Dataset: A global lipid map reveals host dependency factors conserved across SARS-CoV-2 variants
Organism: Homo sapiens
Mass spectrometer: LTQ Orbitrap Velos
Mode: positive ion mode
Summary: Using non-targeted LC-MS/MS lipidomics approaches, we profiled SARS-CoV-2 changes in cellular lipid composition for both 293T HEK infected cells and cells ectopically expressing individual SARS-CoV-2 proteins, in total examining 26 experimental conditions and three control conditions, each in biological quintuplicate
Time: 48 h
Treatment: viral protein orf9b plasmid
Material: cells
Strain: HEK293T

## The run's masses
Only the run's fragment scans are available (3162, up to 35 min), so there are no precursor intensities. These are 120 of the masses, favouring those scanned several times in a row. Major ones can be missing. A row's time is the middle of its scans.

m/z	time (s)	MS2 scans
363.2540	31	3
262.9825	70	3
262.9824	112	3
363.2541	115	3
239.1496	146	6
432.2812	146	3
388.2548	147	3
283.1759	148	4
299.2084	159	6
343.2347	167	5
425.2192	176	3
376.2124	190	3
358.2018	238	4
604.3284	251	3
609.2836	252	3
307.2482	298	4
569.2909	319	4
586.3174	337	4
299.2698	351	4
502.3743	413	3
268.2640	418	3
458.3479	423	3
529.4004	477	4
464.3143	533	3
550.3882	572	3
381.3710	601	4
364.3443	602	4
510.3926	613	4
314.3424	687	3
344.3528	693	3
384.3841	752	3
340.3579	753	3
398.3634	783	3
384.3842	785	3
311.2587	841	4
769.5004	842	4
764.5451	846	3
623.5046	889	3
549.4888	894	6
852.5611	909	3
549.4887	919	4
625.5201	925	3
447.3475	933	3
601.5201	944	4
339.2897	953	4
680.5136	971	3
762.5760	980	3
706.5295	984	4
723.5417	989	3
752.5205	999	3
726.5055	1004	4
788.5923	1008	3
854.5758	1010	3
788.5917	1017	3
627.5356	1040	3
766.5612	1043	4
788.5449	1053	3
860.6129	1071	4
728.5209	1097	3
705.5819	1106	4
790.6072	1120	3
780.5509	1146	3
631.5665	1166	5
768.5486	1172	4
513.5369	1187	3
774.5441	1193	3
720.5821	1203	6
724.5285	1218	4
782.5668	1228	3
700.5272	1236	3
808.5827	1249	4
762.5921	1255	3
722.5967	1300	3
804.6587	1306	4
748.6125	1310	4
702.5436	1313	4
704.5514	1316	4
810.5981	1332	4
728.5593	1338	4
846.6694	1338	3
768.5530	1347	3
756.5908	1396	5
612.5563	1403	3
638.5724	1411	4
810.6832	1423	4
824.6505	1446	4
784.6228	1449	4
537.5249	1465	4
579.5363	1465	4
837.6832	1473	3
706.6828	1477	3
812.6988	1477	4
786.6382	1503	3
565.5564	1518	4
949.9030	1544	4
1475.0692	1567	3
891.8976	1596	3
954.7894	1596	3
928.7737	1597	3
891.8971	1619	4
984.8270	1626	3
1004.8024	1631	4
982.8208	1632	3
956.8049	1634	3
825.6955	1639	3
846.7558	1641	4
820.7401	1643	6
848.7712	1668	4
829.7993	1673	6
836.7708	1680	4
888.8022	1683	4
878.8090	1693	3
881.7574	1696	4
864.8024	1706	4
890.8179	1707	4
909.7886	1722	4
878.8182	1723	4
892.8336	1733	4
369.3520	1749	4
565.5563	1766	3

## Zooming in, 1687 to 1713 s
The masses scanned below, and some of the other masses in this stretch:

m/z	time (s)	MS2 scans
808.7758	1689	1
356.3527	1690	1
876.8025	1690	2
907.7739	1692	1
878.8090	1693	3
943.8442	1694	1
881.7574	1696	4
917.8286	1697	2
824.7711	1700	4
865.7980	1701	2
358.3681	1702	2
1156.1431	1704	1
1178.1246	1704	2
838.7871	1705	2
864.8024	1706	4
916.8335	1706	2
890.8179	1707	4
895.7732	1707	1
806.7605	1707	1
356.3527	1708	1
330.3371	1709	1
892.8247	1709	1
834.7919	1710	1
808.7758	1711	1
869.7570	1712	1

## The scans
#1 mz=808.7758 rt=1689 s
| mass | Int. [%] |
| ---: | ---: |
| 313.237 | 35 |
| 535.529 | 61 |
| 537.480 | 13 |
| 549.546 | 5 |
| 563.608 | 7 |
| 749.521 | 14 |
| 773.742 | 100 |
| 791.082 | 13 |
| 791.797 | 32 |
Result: Tentative composition C51H102NO5+.

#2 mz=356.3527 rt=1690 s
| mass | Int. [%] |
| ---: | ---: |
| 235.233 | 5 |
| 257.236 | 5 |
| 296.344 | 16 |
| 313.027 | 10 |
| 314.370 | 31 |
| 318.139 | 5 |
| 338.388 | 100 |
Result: The ion is C22H46NO2+. Some main peaks are unassigned, so the spectrum may be mixed.

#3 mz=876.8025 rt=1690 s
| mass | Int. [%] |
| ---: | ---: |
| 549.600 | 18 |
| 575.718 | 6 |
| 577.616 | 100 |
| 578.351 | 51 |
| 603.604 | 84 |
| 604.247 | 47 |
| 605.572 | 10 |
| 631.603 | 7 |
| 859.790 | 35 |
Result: Tentative composition C55H106NO6+.

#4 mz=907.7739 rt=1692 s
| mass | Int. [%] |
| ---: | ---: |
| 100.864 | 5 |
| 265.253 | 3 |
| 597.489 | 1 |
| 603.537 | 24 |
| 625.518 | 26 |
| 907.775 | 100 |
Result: C57H104O6, [M+Na]+: TG 54:3 or an isomer (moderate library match). Compound class: triacylglycerol.
Peak assignments:
265.253 C18H33O+
603.537 C39H71O4+
907.775 C57H104NaO6+ precursor

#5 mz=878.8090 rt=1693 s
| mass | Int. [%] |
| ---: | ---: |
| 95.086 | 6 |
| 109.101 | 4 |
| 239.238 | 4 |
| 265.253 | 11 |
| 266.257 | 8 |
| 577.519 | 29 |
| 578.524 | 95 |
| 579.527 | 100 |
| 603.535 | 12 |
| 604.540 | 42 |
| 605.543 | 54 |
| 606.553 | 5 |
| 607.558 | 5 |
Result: Tentative composition C55H106NO6+. What was isolated is the M+2 isotope of that ion.

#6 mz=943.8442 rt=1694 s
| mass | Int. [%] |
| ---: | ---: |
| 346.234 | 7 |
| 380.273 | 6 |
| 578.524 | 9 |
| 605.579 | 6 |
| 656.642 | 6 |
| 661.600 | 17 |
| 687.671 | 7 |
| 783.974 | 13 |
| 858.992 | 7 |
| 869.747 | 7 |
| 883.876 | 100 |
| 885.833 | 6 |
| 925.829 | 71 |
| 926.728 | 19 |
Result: Tentative composition C59H111N2O6+. Another ion of the same compound would help confirm this.

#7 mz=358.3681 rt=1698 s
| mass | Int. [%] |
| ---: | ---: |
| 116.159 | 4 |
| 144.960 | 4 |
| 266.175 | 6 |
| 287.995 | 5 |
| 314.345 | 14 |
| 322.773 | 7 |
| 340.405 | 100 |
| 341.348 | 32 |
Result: The ion is C22H48NO2+. A better scan would help confirm this.

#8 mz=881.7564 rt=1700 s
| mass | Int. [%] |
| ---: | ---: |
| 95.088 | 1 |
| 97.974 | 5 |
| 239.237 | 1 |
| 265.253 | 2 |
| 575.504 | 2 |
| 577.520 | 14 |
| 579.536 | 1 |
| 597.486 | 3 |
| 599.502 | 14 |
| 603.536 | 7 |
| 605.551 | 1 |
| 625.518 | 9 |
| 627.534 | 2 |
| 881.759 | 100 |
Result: Ion C55H102NaO6+, likely [M+Na]+ of C55H102O6; structure open. Class: Glycerolipids.
Peak assignments:
239.237 C16H31O+
265.253 C18H33O+
575.504 C37H67O4+
577.520 C37H69O4+
579.536 C37H71O4+
597.486 C37H66NaO4+
599.502 C37H68NaO4+
603.536 C39H71O4+
625.518 C39H70NaO4+
881.759 C55H102NaO6+ precursor

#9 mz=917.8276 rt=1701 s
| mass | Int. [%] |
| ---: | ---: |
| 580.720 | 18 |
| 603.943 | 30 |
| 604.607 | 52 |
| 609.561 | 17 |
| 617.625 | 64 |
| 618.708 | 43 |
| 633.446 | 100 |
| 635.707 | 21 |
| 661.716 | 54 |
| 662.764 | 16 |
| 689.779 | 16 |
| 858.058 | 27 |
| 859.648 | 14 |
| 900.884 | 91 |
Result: Tentative composition C57H109N2O6+. Another ion of the same compound would help confirm this.

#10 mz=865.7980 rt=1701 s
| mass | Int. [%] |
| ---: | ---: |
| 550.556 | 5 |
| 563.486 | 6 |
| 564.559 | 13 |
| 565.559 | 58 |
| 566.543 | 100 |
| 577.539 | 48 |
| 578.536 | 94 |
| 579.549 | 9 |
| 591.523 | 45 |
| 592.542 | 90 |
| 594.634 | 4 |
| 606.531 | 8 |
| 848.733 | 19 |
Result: Tentative composition C53H105N2O6+. A better scan would help confirm this.

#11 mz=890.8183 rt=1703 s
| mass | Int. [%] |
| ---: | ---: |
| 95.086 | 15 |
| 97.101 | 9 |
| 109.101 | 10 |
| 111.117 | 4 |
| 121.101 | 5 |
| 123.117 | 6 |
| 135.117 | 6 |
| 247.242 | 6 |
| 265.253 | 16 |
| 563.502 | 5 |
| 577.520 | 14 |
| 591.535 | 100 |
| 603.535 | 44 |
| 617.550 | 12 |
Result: Lipid: TG 53:2 (C56H104O6, [M+NH4]+).
Peak assignments:
95.086 C7H11+
97.101 C7H13+
109.101 C8H13+
111.117 C8H15+
121.101 C9H13+
123.117 C9H15+
135.117 C10H15+
247.242 C18H31+
265.253 C18H33O+
577.520 C37H69O4+
591.535 C38H71O4+
603.535 C39H71O4+
617.550 C40H73O4+

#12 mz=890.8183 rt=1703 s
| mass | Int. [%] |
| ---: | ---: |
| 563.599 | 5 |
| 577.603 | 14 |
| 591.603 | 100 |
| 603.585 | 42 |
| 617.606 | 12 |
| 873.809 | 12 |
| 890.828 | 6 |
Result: The ion is C56H108NO6+. A better scan would help confirm this.

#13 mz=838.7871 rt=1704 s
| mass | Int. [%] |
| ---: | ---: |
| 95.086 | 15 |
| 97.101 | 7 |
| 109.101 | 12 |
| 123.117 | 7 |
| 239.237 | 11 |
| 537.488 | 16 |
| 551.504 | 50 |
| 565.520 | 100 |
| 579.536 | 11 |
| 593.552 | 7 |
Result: Level 3: TG 49:0 | C52H100O6 | [M+NH4]+.
Peak assignments:
95.086 C7H11+
97.101 C7H13+
109.101 C8H13+
123.117 C9H15+
239.237 C16H31O+
537.488 C34H65O4+
551.504 C35H67O4+
565.520 C36H69O4+
579.536 C37H71O4+
593.552 C38H73O4+

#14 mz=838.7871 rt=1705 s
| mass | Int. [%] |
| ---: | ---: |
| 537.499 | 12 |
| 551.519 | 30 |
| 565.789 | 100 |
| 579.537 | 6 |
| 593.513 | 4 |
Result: Tentative composition C52H104NO6+. Some main peaks are unassigned, so the spectrum may be mixed.

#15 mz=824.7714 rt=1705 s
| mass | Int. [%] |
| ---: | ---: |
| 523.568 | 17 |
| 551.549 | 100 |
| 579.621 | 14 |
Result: Tentative composition C51H102NO6+.

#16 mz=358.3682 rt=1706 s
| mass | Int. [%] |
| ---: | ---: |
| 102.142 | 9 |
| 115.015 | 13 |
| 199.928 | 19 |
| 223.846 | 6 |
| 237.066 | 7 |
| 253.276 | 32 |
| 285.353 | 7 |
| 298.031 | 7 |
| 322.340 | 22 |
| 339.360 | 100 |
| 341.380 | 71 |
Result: Tentative composition C22H48NO2+. Some main peaks are unassigned, so the spectrum may be mixed.

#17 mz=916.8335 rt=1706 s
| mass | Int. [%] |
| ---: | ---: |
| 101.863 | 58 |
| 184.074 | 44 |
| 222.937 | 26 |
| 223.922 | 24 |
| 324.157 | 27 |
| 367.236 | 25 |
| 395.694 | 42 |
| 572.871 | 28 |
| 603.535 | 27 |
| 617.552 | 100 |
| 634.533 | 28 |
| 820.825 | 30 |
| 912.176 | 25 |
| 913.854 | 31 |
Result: Formula only (level 4): ion C58H110NO6+; adduct uncertain.
Peak assignments:
324.157 C17H24O6+•
367.236 C20H33NO5+•
603.535 C39H71O4+
617.552 C40H73O4+

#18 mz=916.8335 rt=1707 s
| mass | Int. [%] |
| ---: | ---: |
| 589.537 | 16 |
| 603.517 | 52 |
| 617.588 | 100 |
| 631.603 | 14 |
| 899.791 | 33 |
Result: Tentative composition C58H110NO6+.
Peak assignments:
617.588 C41H77O3+
631.603 C42H79O3+

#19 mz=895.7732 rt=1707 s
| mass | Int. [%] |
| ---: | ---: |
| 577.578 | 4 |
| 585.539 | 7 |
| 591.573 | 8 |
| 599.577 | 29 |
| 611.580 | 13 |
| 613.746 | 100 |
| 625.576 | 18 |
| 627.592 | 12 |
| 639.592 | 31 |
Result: Comes out with scan 11, and the two masses fit one molecule, C56H104O6, as [M+NH4]+ there and [M+Na]+ here. So this ion is probably C56H104NaO6+.

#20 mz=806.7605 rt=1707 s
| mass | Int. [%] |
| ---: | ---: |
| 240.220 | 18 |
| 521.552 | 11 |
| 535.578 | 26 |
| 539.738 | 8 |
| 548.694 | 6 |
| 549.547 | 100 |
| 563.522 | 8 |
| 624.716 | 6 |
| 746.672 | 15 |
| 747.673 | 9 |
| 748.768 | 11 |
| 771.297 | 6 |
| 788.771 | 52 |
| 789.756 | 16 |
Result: Tentative composition C51H100NO5+.

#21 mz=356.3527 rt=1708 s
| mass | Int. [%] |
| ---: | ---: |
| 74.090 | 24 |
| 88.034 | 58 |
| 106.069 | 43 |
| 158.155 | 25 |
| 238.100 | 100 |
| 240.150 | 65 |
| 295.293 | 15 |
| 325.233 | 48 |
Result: The ion is C22H46NO2+. Some main peaks are unassigned, so the spectrum may be mixed.

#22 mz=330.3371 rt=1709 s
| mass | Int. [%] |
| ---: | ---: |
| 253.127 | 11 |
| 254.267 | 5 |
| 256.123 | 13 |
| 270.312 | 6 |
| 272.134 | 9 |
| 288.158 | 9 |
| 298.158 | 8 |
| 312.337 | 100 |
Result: Tentative composition C20H44NO2+. Some main peaks are unassigned, so the spectrum may be mixed.

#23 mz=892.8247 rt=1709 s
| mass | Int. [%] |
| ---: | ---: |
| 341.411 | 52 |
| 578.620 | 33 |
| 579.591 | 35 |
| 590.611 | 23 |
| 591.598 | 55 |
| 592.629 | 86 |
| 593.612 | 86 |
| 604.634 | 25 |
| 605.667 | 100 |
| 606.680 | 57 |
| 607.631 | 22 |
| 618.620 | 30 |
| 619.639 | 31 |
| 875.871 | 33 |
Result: Tentative composition C56H108NO6+. What was isolated is the M+2 isotope of that ion.

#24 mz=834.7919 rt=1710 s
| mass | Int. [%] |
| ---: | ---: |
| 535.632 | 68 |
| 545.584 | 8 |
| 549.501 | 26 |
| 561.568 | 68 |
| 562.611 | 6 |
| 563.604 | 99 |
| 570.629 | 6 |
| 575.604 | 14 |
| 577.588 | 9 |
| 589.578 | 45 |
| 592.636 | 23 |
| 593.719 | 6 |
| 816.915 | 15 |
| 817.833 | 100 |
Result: Tentative composition C53H104NO5+.

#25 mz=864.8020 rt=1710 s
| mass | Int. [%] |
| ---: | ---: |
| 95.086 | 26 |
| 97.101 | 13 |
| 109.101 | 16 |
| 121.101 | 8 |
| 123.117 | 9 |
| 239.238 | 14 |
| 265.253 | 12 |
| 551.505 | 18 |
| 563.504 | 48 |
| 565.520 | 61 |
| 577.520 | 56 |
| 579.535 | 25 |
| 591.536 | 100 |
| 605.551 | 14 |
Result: [M+NH4]+ of TG 51:1, C54H102O6 (rule-based lipid annotation).
Peak assignments:
95.086 C7H11+
97.101 C7H13+
109.101 C8H13+
121.101 C9H13+
123.117 C9H15+
239.238 C16H31O+
265.253 C18H33O+
551.505 C35H67O4+
563.504 C36H67O4+
565.520 C36H69O4+
577.520 C37H69O4+
579.535 C37H71O4+
591.536 C38H71O4+
605.551 C39H73O4+

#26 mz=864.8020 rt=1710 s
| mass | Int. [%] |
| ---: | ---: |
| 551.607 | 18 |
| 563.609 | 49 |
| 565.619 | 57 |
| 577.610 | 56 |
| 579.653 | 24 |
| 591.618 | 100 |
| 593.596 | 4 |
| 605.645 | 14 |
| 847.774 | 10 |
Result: Tentative composition C54H106NO6+. A better scan would help confirm this.

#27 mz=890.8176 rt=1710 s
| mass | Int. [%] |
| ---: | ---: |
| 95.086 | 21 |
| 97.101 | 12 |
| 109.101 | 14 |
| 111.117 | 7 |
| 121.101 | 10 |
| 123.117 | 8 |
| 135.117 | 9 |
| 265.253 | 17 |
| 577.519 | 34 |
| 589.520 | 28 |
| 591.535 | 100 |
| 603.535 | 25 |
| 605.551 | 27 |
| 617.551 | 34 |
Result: triacylglycerol; TG 53:2; C56H104O6; [M+NH4]+.
Peak assignments:
95.086 C7H11+
97.101 C7H13+
109.101 C8H13+
111.117 C8H15+
121.101 C9H13+
123.117 C9H15+
135.117 C10H15+
265.253 C18H33O+
577.519 C37H69O4+
589.520 C38H69O4+
591.535 C38H71O4+
603.535 C39H71O4+
605.551 C39H73O4+
617.551 C40H73O4+

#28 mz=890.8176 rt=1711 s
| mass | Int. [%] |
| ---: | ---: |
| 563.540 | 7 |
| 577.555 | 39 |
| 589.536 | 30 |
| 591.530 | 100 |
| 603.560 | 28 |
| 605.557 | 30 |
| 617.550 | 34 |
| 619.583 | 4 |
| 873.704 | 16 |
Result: The ion is C56H108NO6+.

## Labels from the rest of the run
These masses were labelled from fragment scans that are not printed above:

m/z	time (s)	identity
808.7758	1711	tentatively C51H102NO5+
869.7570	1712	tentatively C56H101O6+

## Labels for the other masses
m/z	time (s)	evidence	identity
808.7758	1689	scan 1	tentatively C51H102NO5+
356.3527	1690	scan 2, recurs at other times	probably C22H46NO2+ (the spectrum may be mixed) (perhaps background, or a peak's tail)
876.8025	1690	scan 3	tentatively C55H106NO6+
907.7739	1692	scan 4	tentatively TG 54:3 or an isomer, C57H104O6 [M+Na]+
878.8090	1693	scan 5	perhaps an isotope peak of C55H106NO6+
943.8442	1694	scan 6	tentatively C59H111N2O6+
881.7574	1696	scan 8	probably C55H102O6 [M+Na]+
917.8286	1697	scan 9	tentatively C57H109N2O6+
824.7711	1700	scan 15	tentatively C51H102NO6+
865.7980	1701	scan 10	tentatively C53H105N2O6+
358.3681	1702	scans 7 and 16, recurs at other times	probably C22H48NO2+ (perhaps background, or a peak's tail)
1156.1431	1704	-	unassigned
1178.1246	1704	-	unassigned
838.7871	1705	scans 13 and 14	TG 49:0, C52H100O6 [M+NH4]+
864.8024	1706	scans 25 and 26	TG 51:1, C54H102O6 [M+NH4]+
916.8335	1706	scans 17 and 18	C58H110NO6+
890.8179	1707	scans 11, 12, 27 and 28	TG 53:2, C56H104O6 [M+NH4]+
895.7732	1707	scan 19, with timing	probably [M+Na]+ of the molecule that gives 890.8179 (TG 53:2)
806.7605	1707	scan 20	tentatively C51H100NO5+
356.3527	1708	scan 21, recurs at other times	probably C22H46NO2+ (the spectrum may be mixed) (perhaps background, or a peak's tail)
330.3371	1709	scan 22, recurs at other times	tentatively C20H44NO2+ (the spectrum may be mixed) (perhaps background, or a peak's tail)
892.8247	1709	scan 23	perhaps an isotope peak of C56H108NO6+
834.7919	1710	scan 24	tentatively C53H104NO5+

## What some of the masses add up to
- At 1707 s, 2 masses probably come from one molecule, TG 53:2 (C56H104O6): 890.8179 [M+NH4]+ and 895.7732 [M+Na]+.